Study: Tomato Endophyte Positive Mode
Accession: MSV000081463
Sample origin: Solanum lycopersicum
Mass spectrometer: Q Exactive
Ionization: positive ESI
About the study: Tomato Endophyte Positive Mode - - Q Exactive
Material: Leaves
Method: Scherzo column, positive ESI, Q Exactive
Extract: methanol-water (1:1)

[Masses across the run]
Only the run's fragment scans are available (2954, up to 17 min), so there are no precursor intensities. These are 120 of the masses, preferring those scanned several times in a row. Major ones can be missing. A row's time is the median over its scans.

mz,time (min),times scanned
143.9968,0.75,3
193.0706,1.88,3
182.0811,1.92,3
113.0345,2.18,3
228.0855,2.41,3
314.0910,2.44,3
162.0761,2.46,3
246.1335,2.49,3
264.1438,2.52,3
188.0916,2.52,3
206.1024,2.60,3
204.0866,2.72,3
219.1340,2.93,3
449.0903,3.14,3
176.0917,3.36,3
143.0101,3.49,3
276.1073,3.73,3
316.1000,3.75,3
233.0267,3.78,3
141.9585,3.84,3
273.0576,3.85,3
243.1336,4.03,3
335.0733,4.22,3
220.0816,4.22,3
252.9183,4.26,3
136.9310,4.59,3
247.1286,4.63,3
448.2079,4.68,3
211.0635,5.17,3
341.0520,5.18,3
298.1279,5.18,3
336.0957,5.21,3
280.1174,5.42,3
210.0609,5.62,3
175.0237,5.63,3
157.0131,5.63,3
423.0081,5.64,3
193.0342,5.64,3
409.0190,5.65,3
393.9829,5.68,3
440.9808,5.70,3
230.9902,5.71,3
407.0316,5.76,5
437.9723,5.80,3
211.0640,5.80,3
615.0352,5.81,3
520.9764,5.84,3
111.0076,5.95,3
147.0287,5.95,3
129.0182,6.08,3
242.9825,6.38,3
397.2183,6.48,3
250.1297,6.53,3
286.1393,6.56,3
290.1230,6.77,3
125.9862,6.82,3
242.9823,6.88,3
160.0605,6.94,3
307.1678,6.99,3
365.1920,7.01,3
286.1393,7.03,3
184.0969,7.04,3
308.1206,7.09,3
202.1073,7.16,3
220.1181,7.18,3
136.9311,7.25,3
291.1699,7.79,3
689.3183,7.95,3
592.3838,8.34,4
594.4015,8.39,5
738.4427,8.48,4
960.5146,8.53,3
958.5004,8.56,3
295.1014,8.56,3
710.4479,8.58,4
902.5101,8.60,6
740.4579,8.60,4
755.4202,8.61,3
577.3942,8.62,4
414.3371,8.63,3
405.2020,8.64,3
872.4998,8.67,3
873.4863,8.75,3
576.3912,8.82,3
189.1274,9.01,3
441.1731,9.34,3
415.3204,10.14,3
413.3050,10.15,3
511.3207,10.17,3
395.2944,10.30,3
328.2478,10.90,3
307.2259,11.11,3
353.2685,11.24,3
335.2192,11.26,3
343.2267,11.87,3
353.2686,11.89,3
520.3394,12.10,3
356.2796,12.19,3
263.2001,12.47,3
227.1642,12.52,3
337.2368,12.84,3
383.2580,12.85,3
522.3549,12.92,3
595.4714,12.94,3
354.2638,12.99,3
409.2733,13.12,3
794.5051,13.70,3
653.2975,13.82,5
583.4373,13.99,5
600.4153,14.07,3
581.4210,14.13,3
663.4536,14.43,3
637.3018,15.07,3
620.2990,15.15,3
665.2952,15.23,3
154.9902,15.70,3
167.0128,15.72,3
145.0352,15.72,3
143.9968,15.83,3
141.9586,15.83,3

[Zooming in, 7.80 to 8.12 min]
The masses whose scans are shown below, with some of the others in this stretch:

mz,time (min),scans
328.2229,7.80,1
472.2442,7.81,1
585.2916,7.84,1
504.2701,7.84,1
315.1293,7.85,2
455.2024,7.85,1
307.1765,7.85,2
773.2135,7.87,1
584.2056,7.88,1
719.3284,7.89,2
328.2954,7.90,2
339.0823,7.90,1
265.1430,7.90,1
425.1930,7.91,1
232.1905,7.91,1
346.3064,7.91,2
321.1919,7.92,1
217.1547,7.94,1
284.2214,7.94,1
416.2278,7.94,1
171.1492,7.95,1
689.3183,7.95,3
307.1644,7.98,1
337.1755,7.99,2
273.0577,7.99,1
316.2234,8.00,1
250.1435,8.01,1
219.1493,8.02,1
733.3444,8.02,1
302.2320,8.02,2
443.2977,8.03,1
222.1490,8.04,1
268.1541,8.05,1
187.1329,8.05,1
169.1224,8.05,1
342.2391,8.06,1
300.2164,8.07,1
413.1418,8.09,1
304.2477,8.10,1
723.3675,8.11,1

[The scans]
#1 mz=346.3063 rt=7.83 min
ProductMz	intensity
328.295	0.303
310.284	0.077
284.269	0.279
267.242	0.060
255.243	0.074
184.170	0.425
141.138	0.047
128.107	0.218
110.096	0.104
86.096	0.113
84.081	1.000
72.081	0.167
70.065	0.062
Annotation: C18H40N3O3+; most likely C18H39N3O3 as [M+H]+. No structure assigned.
Assigned peaks:
70.065 = C4H8N+
72.081 = C4H10N+
84.081 = C5H10N+
86.096 = C5H12N+
110.096 = C7H12N+
128.107 = C7H14NO+
141.138 = C8H17N2+
184.170 = C11H22NO+
255.243 = C15H31N2O+ (loss of C3H9NO2)
267.242 = C16H31N2O+
284.269 = C16H34N3O+ (loss of C2H6O2)
310.284 = C18H36N3O+ (loss of 2 H2O)
328.295 = C18H38N3O2+ (loss of H2O)

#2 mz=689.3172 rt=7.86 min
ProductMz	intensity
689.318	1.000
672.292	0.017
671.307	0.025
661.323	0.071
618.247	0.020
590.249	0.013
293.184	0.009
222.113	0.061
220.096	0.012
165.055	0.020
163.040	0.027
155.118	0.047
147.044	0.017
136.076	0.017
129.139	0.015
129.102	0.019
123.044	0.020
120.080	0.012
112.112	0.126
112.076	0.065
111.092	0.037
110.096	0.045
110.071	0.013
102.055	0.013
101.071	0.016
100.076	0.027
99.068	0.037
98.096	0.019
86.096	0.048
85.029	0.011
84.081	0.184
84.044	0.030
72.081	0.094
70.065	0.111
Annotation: Neutral losses: H2O to 671.307, CO to 661.323. Fragments with one fitting formula: 155.118 C8H15N2O+, 136.076 C8H10NO+, 129.139 C7H17N2+, 129.102 C6H13N2O+, 123.044 C7H7O2+, 120.080 C8H10N+, 112.112 C7H14N+, 112.076 C6H10NO+, 111.092 C6H11N2+, 110.096 C7H12N+, 110.071 C5H8N3+, 102.055 C4H8NO2+, 101.071 C4H9N2O+, 100.076 C5H10NO+, 98.096 C6H12N+, 86.096 C5H12N+, 85.029 C4H5O2+, 84.081 C5H10N+, 84.044 C4H6NO+, 72.081 C4H10N+, 70.065 C4H8N+. Often a marker: 86.096 (leucine or isoleucine immonium), 84.081 (lysine or pipecolate immonium), 84.044 (glutamate or glutamine fragment); isomers are possible. Tentative formulas, best first: C37H45N4O9+, score 0.38. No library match.

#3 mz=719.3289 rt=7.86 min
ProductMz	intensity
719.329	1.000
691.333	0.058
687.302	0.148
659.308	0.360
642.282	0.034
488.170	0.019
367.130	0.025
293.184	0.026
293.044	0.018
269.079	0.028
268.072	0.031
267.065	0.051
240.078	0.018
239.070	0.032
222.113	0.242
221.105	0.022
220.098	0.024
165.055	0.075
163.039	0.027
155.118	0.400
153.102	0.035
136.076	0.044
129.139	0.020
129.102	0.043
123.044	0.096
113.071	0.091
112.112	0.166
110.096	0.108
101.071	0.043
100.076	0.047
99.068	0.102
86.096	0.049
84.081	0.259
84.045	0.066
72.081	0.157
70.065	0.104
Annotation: Neutral losses: CO to 691.333, CH4O to 687.302, C2H4O2 to 659.308. Fragments with one fitting formula: 155.118 C8H15N2O+, 153.102 C8H13N2O+, 136.076 C8H10NO+, 129.102 C6H13N2O+, 123.044 C7H7O2+, 113.071 C5H9N2O+, 112.112 C7H14N+, 110.096 C7H12N+, 101.071 C4H9N2O+, 100.076 C5H10NO+, 86.096 C5H12N+, 84.081 C5H10N+, 84.045 C4H6NO+, 72.081 C4H10N+, 70.065 C4H8N+. Often a marker: 84.081 (lysine or pipecolate immonium), 84.045 (glutamate or glutamine fragment), 70.065 (proline immonium); isomers are possible. No confident formula. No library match.

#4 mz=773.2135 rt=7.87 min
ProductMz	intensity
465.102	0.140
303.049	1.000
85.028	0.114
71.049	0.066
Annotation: C33H41O21+; most likely C33H40O21 as [M+H]+. No structure assigned.
Chance of each structure for C33H40O21 [M+H]+:
0.08 CC1OC(OC2C(Oc3c(-c4ccc(O)c(O)c4)oc4cc(OC5OC(CO)C(O)C(O)C5O)cc(O)c4c3=O)OC(CO)C(O)C2O)C(O)C(O)C1O
0.04 CC1OC(OCC2OC(Oc3c(-c4ccc(O)cc4)oc4cc(O)c(OC5OC(CO)C(O)C(O)C5O)c(O)c4c3=O)C(O)C(O)C2O)C(O)C(O)C1O
0.03 CC1OC(OCC2OC(Oc3cc(O)c4c(=O)c(OC5OC(CO)C(O)C(O)C5O)c(-c5ccc(O)c(O)c5)oc4c3)C(O)C(O)C2O)C(O)C(O)C1O
0.85 not listed
Assigned peaks:
71.049 = C4H7O+
85.028 = C4H5O2+
303.049 = C15H11O7+
465.102 = C21H21O12+

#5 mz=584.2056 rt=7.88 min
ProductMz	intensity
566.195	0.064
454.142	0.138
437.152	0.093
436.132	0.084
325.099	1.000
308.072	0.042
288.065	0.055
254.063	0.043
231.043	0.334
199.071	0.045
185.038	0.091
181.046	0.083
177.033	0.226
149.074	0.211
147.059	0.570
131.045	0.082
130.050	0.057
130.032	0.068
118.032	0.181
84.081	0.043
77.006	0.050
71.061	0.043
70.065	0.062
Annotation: C21H38N5O10S2+; most likely C21H37N5O10S2 as [M+H]+. No structure assigned.
Chance of each structure for C21H37N5O10S2 [M+H]+:
0.20 CC(C)(CO)C(O)C(=O)NCCC(=O)NCCSSCC(NC(=O)CCC(N)C(=O)O)C(=O)NCC(=O)O (in silico)
0.80 not listed
Assigned peaks:
70.065 = C4H8N+
71.061 = C3H7N2+
77.006 = C2H5OS+
84.081 = C5H10N+
118.032 = C4H8NOS+
130.032 = C5H8NOS+
130.050 = C5H8NO3+
131.045 = C4H7N2O3+
147.059 = C5H11N2OS+
149.074 = C5H13N2OS+
199.071 = C8H11N2O4+
454.142 = C15H28N5O7S2+
566.195 = C21H36N5O9S2+ (loss of H2O)

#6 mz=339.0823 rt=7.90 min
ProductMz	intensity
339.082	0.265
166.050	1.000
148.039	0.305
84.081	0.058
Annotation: Best formula C14H14N2O8 as [M+H]+; not identified further.
Assigned peaks:
84.081 = C5H10N+
148.039 = C8H6NO2+
166.050 = C8H8NO3+
339.082 = C14H15N2O8+ precursor

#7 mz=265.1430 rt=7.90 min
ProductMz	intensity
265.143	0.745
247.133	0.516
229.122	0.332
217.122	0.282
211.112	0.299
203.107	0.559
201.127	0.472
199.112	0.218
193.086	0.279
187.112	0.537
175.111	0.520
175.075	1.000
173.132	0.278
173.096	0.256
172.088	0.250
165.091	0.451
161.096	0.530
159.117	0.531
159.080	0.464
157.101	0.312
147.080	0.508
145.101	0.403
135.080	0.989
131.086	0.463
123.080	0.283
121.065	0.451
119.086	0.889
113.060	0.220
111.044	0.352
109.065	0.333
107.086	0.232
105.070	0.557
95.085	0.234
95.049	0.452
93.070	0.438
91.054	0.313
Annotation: The ion is C15H21O4+.
Assigned peaks:
91.054 = C7H7+
93.070 = C7H9+
95.049 = C6H7O+
95.085 = C7H11+
105.070 = C8H9+
107.086 = C8H11+
109.065 = C7H9O+
111.044 = C6H7O2+
113.060 = C6H9O2+
119.086 = C9H11+
121.065 = C8H9O+
123.080 = C8H11O+
131.086 = C10H11+
135.080 = C9H11O+
145.101 = C11H13+
147.080 = C10H11O+
157.101 = C12H13+
159.080 = C11H11O+
159.117 = C12H15+
161.096 = C11H13O+
165.091 = C10H13O2+
172.088 = C12H12O+•
173.096 = C12H13O+ (loss of C3H8O3)
173.132 = C13H17+ (loss of C2H4O4)
175.075 = C11H11O2+ (loss of C4H10O2)
175.111 = C12H15O+ (loss of C3H6O3)
187.112 = C13H15O+ (loss of C2H6O3)
193.086 = C11H13O3+ (loss of C4H8O)
199.112 = C14H15O+
201.127 = C14H17O+ (loss of CH2O2 + H2O)
203.107 = C13H15O2+ (loss of C2H6O2)
211.112 = C15H15O+ (loss of 3 H2O)
217.122 = C14H17O2+ (loss of CH4O2)
229.122 = C15H17O2+ (loss of 2 H2O)
247.133 = C15H19O3+ (loss of H2O)
265.143 = C15H21O4+ precursor

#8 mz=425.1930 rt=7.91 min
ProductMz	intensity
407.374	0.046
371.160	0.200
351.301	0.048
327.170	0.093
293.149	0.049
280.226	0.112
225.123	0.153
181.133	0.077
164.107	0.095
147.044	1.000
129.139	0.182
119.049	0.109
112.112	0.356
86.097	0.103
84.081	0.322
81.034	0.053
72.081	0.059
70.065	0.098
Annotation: Ion formula probably C20H29N2O8+. A better scan would help confirm this.
Assigned peaks:
70.065 = C4H8N+
72.081 = C4H10N+
81.034 = C5H5O+
84.081 = C5H10N+
86.097 = C5H12N+
112.112 = C7H14N+
119.049 = C8H7O+
129.139 = C7H17N2+
147.044 = C9H7O2+
164.107 = C10H14NO+
181.133 = C10H17N2O+
225.123 = C11H17N2O3+
293.149 = C15H21N2O4+
327.170 = C19H23N2O3+
371.160 = C20H23N2O5+ (loss of 3 H2O)

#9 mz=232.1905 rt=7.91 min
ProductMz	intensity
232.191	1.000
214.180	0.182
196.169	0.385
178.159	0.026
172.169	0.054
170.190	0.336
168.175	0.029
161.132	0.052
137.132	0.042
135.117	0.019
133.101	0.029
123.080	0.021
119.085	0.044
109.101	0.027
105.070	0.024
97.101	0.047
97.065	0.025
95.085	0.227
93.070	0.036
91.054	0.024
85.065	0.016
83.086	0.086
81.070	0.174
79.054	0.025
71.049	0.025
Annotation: The ion is C12H26NO3+.
Assigned peaks:
71.049 = C4H7O+
79.054 = C6H7+
81.070 = C6H9+
83.086 = C6H11+
85.065 = C5H9O+
91.054 = C7H7+
93.070 = C7H9+
95.085 = C7H11+
97.065 = C6H9O+
97.101 = C7H13+
105.070 = C8H9+
109.101 = C8H13+
119.085 = C9H11+
123.080 = C8H11O+
133.101 = C10H13+
135.117 = C10H15+
137.132 = C10H17+
161.132 = C12H17+
168.175 = C11H22N+ (loss of CH2O2 + H2O)
170.190 = C11H24N+ (loss of CH2O3)
172.169 = C10H22NO+ (loss of C2H4O2)
178.159 = C12H20N+ (loss of 3 H2O)
196.169 = C12H22NO+ (loss of 2 H2O)
214.180 = C12H24NO2+ (loss of H2O)
232.191 = C12H26NO3+ precursor

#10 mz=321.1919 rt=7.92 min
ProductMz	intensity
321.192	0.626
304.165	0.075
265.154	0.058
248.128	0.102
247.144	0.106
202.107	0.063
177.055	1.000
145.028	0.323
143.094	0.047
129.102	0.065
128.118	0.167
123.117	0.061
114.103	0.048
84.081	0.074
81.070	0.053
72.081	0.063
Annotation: C16H25N4O3+; most likely C16H24N4O3 as [M+H]+. No structure assigned.
Chance of each structure for C16H24N4O3 [M+H]+:
0.20 CN=C(N)NCCCCNC(=O)C=Cc1ccc(O)c(OC)c1 (in silico)
0.80 not listed
Assigned peaks:
72.081 = C4H10N+
81.070 = C6H9+
84.081 = C5H10N+
114.103 = C5H12N3+
123.117 = C9H15+
128.118 = C6H14N3+
129.102 = C6H13N2O+
145.028 = C9H5O2+
177.055 = C10H9O3+
247.144 = C14H19N2O2+ (loss of C2H6N2O)
248.128 = C14H18NO3+ (loss of C2H7N3)
265.154 = C14H21N2O3+ (loss of C2H4N2)
304.165 = C16H22N3O3+ (loss of NH3)
321.192 = C16H25N4O3+ precursor

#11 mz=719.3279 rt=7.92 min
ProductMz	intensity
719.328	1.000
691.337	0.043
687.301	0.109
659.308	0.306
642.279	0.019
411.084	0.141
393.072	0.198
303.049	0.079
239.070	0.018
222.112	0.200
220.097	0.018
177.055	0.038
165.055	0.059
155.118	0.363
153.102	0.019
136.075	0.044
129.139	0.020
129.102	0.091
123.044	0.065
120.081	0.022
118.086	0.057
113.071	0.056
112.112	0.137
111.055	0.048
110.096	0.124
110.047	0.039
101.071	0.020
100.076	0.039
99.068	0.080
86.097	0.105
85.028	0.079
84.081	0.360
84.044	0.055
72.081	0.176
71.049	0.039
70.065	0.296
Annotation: Neutral losses: CH4O to 687.301, C2H4O2 to 659.308. Fragments with one fitting formula: 155.118 C8H15N2O+, 136.075 C8H10NO+, 129.139 C7H17N2+, 129.102 C6H13N2O+, 123.044 C7H7O2+, 120.081 C8H10N+, 118.086 C5H12NO2+, 113.071 C5H9N2O+, 112.112 C7H14N+, 111.055 C5H7N2O+, 110.096 C7H12N+, 101.071 C4H9N2O+, 100.076 C5H10NO+, 86.097 C5H12N+, 85.028 C4H5O2+, 84.081 C5H10N+, 84.044 C4H6NO+, 72.081 C4H10N+, 71.049 C4H7O+, 70.065 C4H8N+. Often a marker: 86.097 (leucine or isoleucine immonium), 84.081 (lysine or pipecolate immonium), 84.044 (glutamate or glutamine fragment); isomers are possible. Tentative formulas, best first: C39H51N4O5S2+, score 0.19. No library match.

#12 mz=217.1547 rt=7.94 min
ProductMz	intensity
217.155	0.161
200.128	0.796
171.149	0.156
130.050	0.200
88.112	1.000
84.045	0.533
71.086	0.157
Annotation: C10H21N2O3+; most likely C10H20N2O3 as [M+H]+. No structure assigned.
Chance of each structure for C10H20N2O3 [M+H]+:
0.17 2-amino-5-oxo-5-(pentylamino)pentanoic acid, CCCCCNC(=O)CCC(N)C(=O)O
0.08 CC(C)CCNC(=O)CCC(N)C(=O)O (in silico)
0.05 2-amino-5-(2-methylbutylamino)-5-oxopentanoic acid, CCC(C)CNC(=O)CCC(N)C(=O)O (in silico)
0.70 not listed
Assigned peaks:
71.086 = C5H11+
84.045 = C4H6NO+
88.112 = C5H14N+
130.050 = C5H8NO3+ (loss of C5H13N)
171.149 = C9H19N2O+ (loss of CH2O2)
200.128 = C10H18NO3+ (loss of NH3)
217.155 = C10H21N2O3+ precursor

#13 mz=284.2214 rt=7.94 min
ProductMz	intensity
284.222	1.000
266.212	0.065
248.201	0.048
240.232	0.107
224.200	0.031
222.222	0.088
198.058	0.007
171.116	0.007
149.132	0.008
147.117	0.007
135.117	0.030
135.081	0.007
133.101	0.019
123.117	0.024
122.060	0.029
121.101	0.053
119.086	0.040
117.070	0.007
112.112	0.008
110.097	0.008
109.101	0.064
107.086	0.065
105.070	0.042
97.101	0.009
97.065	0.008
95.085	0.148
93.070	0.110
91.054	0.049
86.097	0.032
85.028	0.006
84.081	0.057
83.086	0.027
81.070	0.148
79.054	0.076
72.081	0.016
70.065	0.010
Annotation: The ion is C16H30NO3+.
Assigned peaks:
70.065 = C4H8N+
72.081 = C4H10N+
79.054 = C6H7+
81.070 = C6H9+
83.086 = C6H11+
84.081 = C5H10N+
85.028 = C4H5O2+
86.097 = C5H12N+
91.054 = C7H7+
93.070 = C7H9+
95.085 = C7H11+
97.065 = C6H9O+
97.101 = C7H13+
105.070 = C8H9+
107.086 = C8H11+
109.101 = C8H13+
110.097 = C7H12N+
112.112 = C7H14N+
117.070 = C9H9+
119.086 = C9H11+
121.101 = C9H13+
122.060 = C7H8NO+
123.117 = C9H15+
133.101 = C10H13+
135.081 = C9H11O+
135.117 = C10H15+
147.117 = C11H15+
149.132 = C11H17+
222.222 = C15H28N+ (loss of CH2O3)
224.200 = C14H26NO+ (loss of C2H4O2)
240.232 = C15H30NO+ (loss of CO2)
248.201 = C16H26NO+ (loss of 2 H2O)
266.212 = C16H28NO2+ (loss of H2O)
284.222 = C16H30NO3+ precursor

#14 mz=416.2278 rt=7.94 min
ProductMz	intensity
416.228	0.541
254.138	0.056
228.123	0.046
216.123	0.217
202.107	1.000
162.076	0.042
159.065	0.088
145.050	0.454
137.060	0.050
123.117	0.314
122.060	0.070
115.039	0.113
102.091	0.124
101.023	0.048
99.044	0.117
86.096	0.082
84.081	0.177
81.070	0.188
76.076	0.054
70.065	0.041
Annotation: C20H34NO8+; most likely C20H33NO8 as [M+H]+. No structure assigned.
Assigned peaks:
70.065 = C4H8N+
76.076 = C3H10NO+
81.070 = C6H9+
84.081 = C5H10N+
86.096 = C5H12N+
99.044 = C5H7O2+
101.023 = C4H5O3+
102.091 = C5H12NO+
115.039 = C5H7O3+
122.060 = C7H8NO+
123.117 = C9H15+
137.060 = C8H9O2+
145.050 = C6H9O4+
159.065 = C7H11O4+
162.076 = C6H12NO4+
202.107 = C9H16NO4+
216.123 = C10H18NO4+
228.123 = C11H18NO4+
254.138 = C13H20NO4+
416.228 = C20H34NO8+ precursor

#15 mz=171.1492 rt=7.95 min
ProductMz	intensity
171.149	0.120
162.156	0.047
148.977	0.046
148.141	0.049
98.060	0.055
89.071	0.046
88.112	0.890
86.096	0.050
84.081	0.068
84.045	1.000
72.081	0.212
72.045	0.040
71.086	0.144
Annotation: The ion is C9H19N2O+. Possibly formed in the source.
Assigned peaks:
71.086 = C5H11+
72.045 = C3H6NO+ (loss of C6H13N)
72.081 = C4H10N+ (loss of C5H9NO)
84.045 = C4H6NO+ (loss of C5H13N)
84.081 = C5H10N+ (loss of C4H9NO)
86.096 = C5H12N+ (loss of C4H7NO)
88.112 = C5H14N+ (loss of C4H5NO)
89.071 = C3H9N2O+ (loss of C6H10)
98.060 = C5H8NO+ (loss of C4H11N)
171.149 = C9H19N2O+ precursor

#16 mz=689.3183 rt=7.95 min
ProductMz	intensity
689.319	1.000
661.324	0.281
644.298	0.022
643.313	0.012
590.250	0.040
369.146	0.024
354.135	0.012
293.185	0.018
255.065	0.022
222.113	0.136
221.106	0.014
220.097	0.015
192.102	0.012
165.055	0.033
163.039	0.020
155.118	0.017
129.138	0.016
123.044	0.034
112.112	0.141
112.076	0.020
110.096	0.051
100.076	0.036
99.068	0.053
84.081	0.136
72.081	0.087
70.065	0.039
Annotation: Neutral losses: CO to 661.324. Fragments with one fitting formula: 155.118 C8H15N2O+, 129.138 C7H17N2+, 123.044 C7H7O2+, 112.112 C7H14N+, 112.076 C6H10NO+, 110.096 C7H12N+, 100.076 C5H10NO+, 84.081 C5H10N+, 72.081 C4H10N+, 70.065 C4H8N+. Often a marker: 84.081 (lysine or pipecolate immonium); isomers are possible. Tentative formulas, best first: C37H45N4O9+, score 0.24. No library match.

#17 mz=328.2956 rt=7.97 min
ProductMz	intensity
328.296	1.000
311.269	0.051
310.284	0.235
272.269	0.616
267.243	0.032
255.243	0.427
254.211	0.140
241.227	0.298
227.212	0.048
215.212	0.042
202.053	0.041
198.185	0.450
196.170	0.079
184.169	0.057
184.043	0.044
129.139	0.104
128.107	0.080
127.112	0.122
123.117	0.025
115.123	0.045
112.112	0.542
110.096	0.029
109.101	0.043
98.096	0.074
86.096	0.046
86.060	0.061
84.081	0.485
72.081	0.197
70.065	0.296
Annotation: Comes out with scan 1, and the two masses fit one molecule, C18H39N3O3, as [M+H]+ there and [M+H-H2O]+ here. The ion is then C18H38N3O2+.
Assigned peaks:
70.065 = C4H8N+
72.081 = C4H10N+
84.081 = C5H10N+
86.060 = C4H8NO+
86.096 = C5H12N+
98.096 = C6H12N+
109.101 = C8H13+
110.096 = C7H12N+
112.112 = C7H14N+
115.123 = C6H15N2+
123.117 = C9H15+
127.112 = C8H15O+
128.107 = C7H14NO+
129.139 = C7H17N2+
184.169 = C11H22NO+
196.170 = C12H22NO+
198.185 = C12H24NO+
215.212 = C12H27N2O+
227.212 = C13H27N2O+
241.227 = C14H29N2O+ (loss of C4H9NO)
254.211 = C15H28NO2+ (loss of C3H10N2)
255.243 = C15H31N2O+ (loss of C3H7NO)
267.243 = C16H31N2O+ (loss of C2H7NO)
272.269 = C15H34N3O+ (loss of C3H4O)
310.284 = C18H36N3O+ (loss of H2O)
311.269 = C18H35N2O2+ (loss of NH3)
328.296 = C18H38N3O2+ precursor

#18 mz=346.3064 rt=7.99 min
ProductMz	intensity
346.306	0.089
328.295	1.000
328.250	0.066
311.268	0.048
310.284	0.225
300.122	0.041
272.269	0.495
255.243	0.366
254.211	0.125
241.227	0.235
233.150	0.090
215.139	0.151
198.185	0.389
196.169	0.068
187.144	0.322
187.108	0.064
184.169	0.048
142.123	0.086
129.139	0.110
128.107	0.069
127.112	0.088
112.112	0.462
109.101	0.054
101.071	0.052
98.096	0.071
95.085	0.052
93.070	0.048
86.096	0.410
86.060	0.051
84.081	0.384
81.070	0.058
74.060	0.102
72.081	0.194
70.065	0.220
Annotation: Ion formula probably C18H40N3O3+. A better scan would help confirm this.
Assigned peaks:
70.065 = C4H8N+
72.081 = C4H10N+
74.060 = C3H8NO+
81.070 = C6H9+
84.081 = C5H10N+
86.060 = C4H8NO+
86.096 = C5H12N+
93.070 = C7H9+
95.085 = C7H11+
98.096 = C6H12N+
101.071 = C4H9N2O+
109.101 = C8H13+
112.112 = C7H14N+
127.112 = C8H15O+
128.107 = C7H14NO+
129.139 = C7H17N2+
142.123 = C8H16NO+
184.169 = C11H22NO+
187.108 = C8H15N2O3+
187.144 = C9H19N2O2+
198.185 = C12H24NO+
241.227 = C14H29N2O+
254.211 = C15H28NO2+
255.243 = C15H31N2O+ (loss of C3H9NO2)
272.269 = C15H34N3O+ (loss of C3H6O2)
310.284 = C18H36N3O+ (loss of 2 H2O)
311.268 = C18H35N2O2+ (loss of H2O + NH3)
328.295 = C18H38N3O2+ (loss of H2O)
346.306 = C18H40N3O3+ precursor

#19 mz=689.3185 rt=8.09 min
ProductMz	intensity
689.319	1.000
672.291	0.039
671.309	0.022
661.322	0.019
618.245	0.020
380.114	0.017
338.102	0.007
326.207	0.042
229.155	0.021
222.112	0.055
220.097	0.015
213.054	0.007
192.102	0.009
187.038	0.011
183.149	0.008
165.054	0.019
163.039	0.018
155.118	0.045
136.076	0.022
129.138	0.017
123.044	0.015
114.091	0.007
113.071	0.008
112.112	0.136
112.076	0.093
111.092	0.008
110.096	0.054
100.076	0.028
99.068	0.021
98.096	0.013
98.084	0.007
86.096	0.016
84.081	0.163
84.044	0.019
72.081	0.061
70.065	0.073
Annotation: Neutral losses: NH3 to 672.291, H2O to 671.309, CO to 661.322. Fragments with one fitting formula: 155.118 C8H15N2O+, 136.076 C8H10NO+, 129.138 C7H17N2+, 123.044 C7H7O2+, 113.071 C5H9N2O+, 112.112 C7H14N+, 112.076 C6H10NO+, 111.092 C6H11N2+, 110.096 C7H12N+, 100.076 C5H10NO+, 98.096 C6H12N+, 86.096 C5H12N+, 84.081 C5H10N+, 84.044 C4H6NO+, 72.081 C4H10N+, 70.065 C4H8N+. Often a marker: 84.081 (lysine or pipecolate immonium), 70.065 (proline immonium); isomers are possible. Tentative formulas, best first: C37H45N4O9+, score 0.38. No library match.

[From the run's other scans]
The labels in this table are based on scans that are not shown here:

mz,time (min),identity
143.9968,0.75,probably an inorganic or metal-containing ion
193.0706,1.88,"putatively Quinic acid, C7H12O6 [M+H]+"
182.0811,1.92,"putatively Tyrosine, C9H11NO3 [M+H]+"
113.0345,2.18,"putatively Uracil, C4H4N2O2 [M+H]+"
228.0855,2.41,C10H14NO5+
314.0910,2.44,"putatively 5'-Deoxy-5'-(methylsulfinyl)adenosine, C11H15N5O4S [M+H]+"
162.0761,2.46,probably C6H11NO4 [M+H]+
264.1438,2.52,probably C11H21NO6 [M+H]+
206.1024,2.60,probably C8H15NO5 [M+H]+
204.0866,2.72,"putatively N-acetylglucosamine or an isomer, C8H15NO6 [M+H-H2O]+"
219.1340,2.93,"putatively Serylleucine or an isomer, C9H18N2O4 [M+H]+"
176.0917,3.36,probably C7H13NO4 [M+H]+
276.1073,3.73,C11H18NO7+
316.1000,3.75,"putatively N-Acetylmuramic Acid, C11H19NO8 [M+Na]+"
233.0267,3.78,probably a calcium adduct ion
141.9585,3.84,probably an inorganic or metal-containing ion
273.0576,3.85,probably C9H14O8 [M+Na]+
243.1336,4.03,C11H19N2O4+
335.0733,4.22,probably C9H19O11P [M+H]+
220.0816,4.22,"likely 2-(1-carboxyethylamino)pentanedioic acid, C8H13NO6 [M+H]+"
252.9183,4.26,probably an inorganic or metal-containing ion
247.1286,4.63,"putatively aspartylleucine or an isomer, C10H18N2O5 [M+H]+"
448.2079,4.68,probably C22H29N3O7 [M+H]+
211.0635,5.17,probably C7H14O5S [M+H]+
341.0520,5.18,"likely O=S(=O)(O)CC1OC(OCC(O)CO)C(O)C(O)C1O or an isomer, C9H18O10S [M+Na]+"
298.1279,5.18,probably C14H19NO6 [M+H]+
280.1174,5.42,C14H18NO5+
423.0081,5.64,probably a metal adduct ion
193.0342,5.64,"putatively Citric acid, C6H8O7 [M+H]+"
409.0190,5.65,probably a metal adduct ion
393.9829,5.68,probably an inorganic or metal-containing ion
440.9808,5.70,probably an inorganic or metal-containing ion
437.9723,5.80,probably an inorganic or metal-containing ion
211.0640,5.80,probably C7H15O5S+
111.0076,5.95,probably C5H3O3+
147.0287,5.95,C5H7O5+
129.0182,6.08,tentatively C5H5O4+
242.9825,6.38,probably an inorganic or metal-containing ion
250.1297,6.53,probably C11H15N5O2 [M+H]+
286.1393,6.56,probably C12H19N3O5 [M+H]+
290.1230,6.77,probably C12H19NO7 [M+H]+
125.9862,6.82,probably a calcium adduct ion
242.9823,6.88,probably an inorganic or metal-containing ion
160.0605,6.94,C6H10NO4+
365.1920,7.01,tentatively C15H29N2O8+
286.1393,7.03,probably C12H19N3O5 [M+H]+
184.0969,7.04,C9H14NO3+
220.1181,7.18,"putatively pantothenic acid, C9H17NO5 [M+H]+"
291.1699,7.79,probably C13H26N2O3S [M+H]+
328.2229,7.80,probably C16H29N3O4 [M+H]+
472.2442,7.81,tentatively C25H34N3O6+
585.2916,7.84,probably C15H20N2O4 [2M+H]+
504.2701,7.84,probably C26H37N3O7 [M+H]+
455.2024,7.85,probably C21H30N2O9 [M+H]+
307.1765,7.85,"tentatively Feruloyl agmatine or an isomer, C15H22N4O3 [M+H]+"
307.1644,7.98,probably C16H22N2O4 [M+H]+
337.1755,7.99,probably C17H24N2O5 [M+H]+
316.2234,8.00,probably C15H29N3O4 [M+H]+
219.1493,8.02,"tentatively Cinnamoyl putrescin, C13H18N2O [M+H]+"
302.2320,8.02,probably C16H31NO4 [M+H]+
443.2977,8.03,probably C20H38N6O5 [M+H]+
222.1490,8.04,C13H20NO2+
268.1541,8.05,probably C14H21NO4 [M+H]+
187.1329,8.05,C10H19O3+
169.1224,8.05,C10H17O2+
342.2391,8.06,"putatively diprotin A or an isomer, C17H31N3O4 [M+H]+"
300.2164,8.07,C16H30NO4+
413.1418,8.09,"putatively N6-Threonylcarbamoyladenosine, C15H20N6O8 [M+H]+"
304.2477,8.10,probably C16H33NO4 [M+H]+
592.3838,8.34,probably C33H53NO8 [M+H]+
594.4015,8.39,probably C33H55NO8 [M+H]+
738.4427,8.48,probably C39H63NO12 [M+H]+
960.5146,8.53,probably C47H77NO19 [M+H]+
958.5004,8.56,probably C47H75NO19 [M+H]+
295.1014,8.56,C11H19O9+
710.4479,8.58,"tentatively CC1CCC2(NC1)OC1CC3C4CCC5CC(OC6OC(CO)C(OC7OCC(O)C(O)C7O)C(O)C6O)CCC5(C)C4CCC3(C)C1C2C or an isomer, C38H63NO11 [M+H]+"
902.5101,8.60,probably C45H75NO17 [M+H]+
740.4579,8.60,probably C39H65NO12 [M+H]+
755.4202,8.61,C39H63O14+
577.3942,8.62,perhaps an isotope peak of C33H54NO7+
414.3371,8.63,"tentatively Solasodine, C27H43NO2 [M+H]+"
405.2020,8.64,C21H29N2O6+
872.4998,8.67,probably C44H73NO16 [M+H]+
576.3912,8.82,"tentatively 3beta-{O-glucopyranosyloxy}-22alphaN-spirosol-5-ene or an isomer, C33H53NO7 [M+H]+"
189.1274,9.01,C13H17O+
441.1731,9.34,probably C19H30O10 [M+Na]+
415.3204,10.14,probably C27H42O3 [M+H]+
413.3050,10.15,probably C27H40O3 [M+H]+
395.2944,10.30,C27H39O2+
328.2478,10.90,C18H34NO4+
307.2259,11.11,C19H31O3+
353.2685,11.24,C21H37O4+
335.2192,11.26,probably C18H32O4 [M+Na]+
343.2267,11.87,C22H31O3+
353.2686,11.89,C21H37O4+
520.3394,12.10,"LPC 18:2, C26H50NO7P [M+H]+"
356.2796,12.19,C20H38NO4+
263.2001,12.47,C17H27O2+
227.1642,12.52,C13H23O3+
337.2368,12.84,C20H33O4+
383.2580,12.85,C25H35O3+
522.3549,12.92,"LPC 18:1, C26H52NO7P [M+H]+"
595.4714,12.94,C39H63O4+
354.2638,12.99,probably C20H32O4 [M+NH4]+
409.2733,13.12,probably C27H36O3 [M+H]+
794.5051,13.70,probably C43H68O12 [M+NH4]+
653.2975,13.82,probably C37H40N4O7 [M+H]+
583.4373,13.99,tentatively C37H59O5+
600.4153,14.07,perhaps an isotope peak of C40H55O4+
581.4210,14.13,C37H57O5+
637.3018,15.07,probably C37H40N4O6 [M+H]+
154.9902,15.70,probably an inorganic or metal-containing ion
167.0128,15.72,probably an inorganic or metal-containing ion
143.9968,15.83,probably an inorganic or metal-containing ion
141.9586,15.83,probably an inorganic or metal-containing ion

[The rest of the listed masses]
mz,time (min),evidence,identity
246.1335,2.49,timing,probably [M+H-H2O]+ of the molecule that gives 264.1438 (C11H21NO6)
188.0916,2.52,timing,probably [M+H-H2O]+ of the molecule that gives 206.1024 (C8H15NO5)
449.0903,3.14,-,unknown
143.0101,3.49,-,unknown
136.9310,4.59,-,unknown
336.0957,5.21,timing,probably [M+NH4]+ of the molecule that gives 341.0520 (likely O=S(=O)(O)CC1OC(OCC(O)CO)C(O)C(O)C1O or an isomer)
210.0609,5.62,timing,probably [M+NH4]+ of the molecule that gives 193.0342 (putatively Citric acid)
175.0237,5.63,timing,probably [M+H-H2O]+ of the molecule that gives 193.0342 (putatively Citric acid)
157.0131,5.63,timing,probably [M+H-2H2O]+ of the molecule that gives 193.0342 (putatively Citric acid)
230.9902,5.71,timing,probably [M+K]+ of the molecule that gives 193.0342 (putatively Citric acid)
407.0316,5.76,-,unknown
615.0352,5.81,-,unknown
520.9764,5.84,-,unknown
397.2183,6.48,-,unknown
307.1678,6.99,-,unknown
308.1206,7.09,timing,probably [M+Na]+ of the molecule that gives 286.1393 (C12H19N3O5)
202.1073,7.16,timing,probably [M+H-H2O]+ of the molecule that gives 220.1181 (putatively pantothenic acid)
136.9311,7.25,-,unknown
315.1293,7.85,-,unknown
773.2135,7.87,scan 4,probably C33H40O21 [M+H]+
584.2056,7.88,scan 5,probably C21H37N5O10S2 [M+H]+
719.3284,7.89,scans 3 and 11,unknown
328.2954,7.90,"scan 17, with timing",probably [M+H-H2O]+ of the molecule that gives 346.3064 (C18H39N3O3)
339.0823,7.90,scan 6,probably C14H14N2O8 [M+H]+
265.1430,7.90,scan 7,C15H21O4+
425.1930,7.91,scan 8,tentatively C20H29N2O8+
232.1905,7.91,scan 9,C12H26NO3+
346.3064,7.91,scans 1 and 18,probably C18H39N3O3 [M+H]+
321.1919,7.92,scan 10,probably C16H24N4O3 [M+H]+
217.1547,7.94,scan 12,probably C10H20N2O3 [M+H]+
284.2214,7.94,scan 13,C16H30NO3+
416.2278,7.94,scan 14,probably C20H33NO8 [M+H]+
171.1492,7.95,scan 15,C9H19N2O+
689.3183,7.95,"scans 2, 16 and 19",unknown
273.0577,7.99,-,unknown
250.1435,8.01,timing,probably [M+H-H2O]+ of the molecule that gives 268.1541 (C14H21NO4)
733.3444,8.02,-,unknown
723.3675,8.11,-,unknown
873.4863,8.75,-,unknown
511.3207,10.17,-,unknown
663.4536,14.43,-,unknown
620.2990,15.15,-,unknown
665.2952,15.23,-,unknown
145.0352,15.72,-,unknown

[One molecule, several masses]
- At 2.52 min, 2 masses probably come from one molecule, C11H21NO6: 264.1438 [M+H]+ and 246.1335 [M+H-H2O]+.
- At 2.60 min, 2 masses probably come from one molecule, C8H15NO5: 206.1024 [M+H]+ and 188.0916 [M+H-H2O]+.
- At 5.18 min, 2 masses probably come from one molecule, likely O=S(=O)(O)CC1OC(OCC(O)CO)C(O)C(O)C1O or an isomer (C9H18O10S): 341.0520 [M+Na]+ and 336.0957 [M+NH4]+.
- At 5.64 min, 5 masses probably come from one molecule, putatively Citric acid (C6H8O7): 193.0342 [M+H]+, 210.0609 [M+NH4]+, 230.9902 [M+K]+, 175.0237 [M+H-H2O]+ and 157.0131 [M+H-2H2O]+.
- At 7.03 min, 2 masses probably come from one molecule, C12H19N3O5: 286.1393 [M+H]+ and 308.1206 [M+Na]+.
- At 7.18 min, 2 masses probably come from one molecule, putatively pantothenic acid (C9H17NO5): 220.1181 [M+H]+ and 202.1073 [M+H-H2O]+.
- At 7.91 min, 2 masses probably come from one molecule, C18H39N3O3: 346.3064 [M+H]+ and 328.2954 [M+H-H2O]+.
- At 8.05 min, 2 masses probably come from one molecule, C14H21NO4: 268.1541 [M+H]+ and 250.1435 [M+H-H2O]+.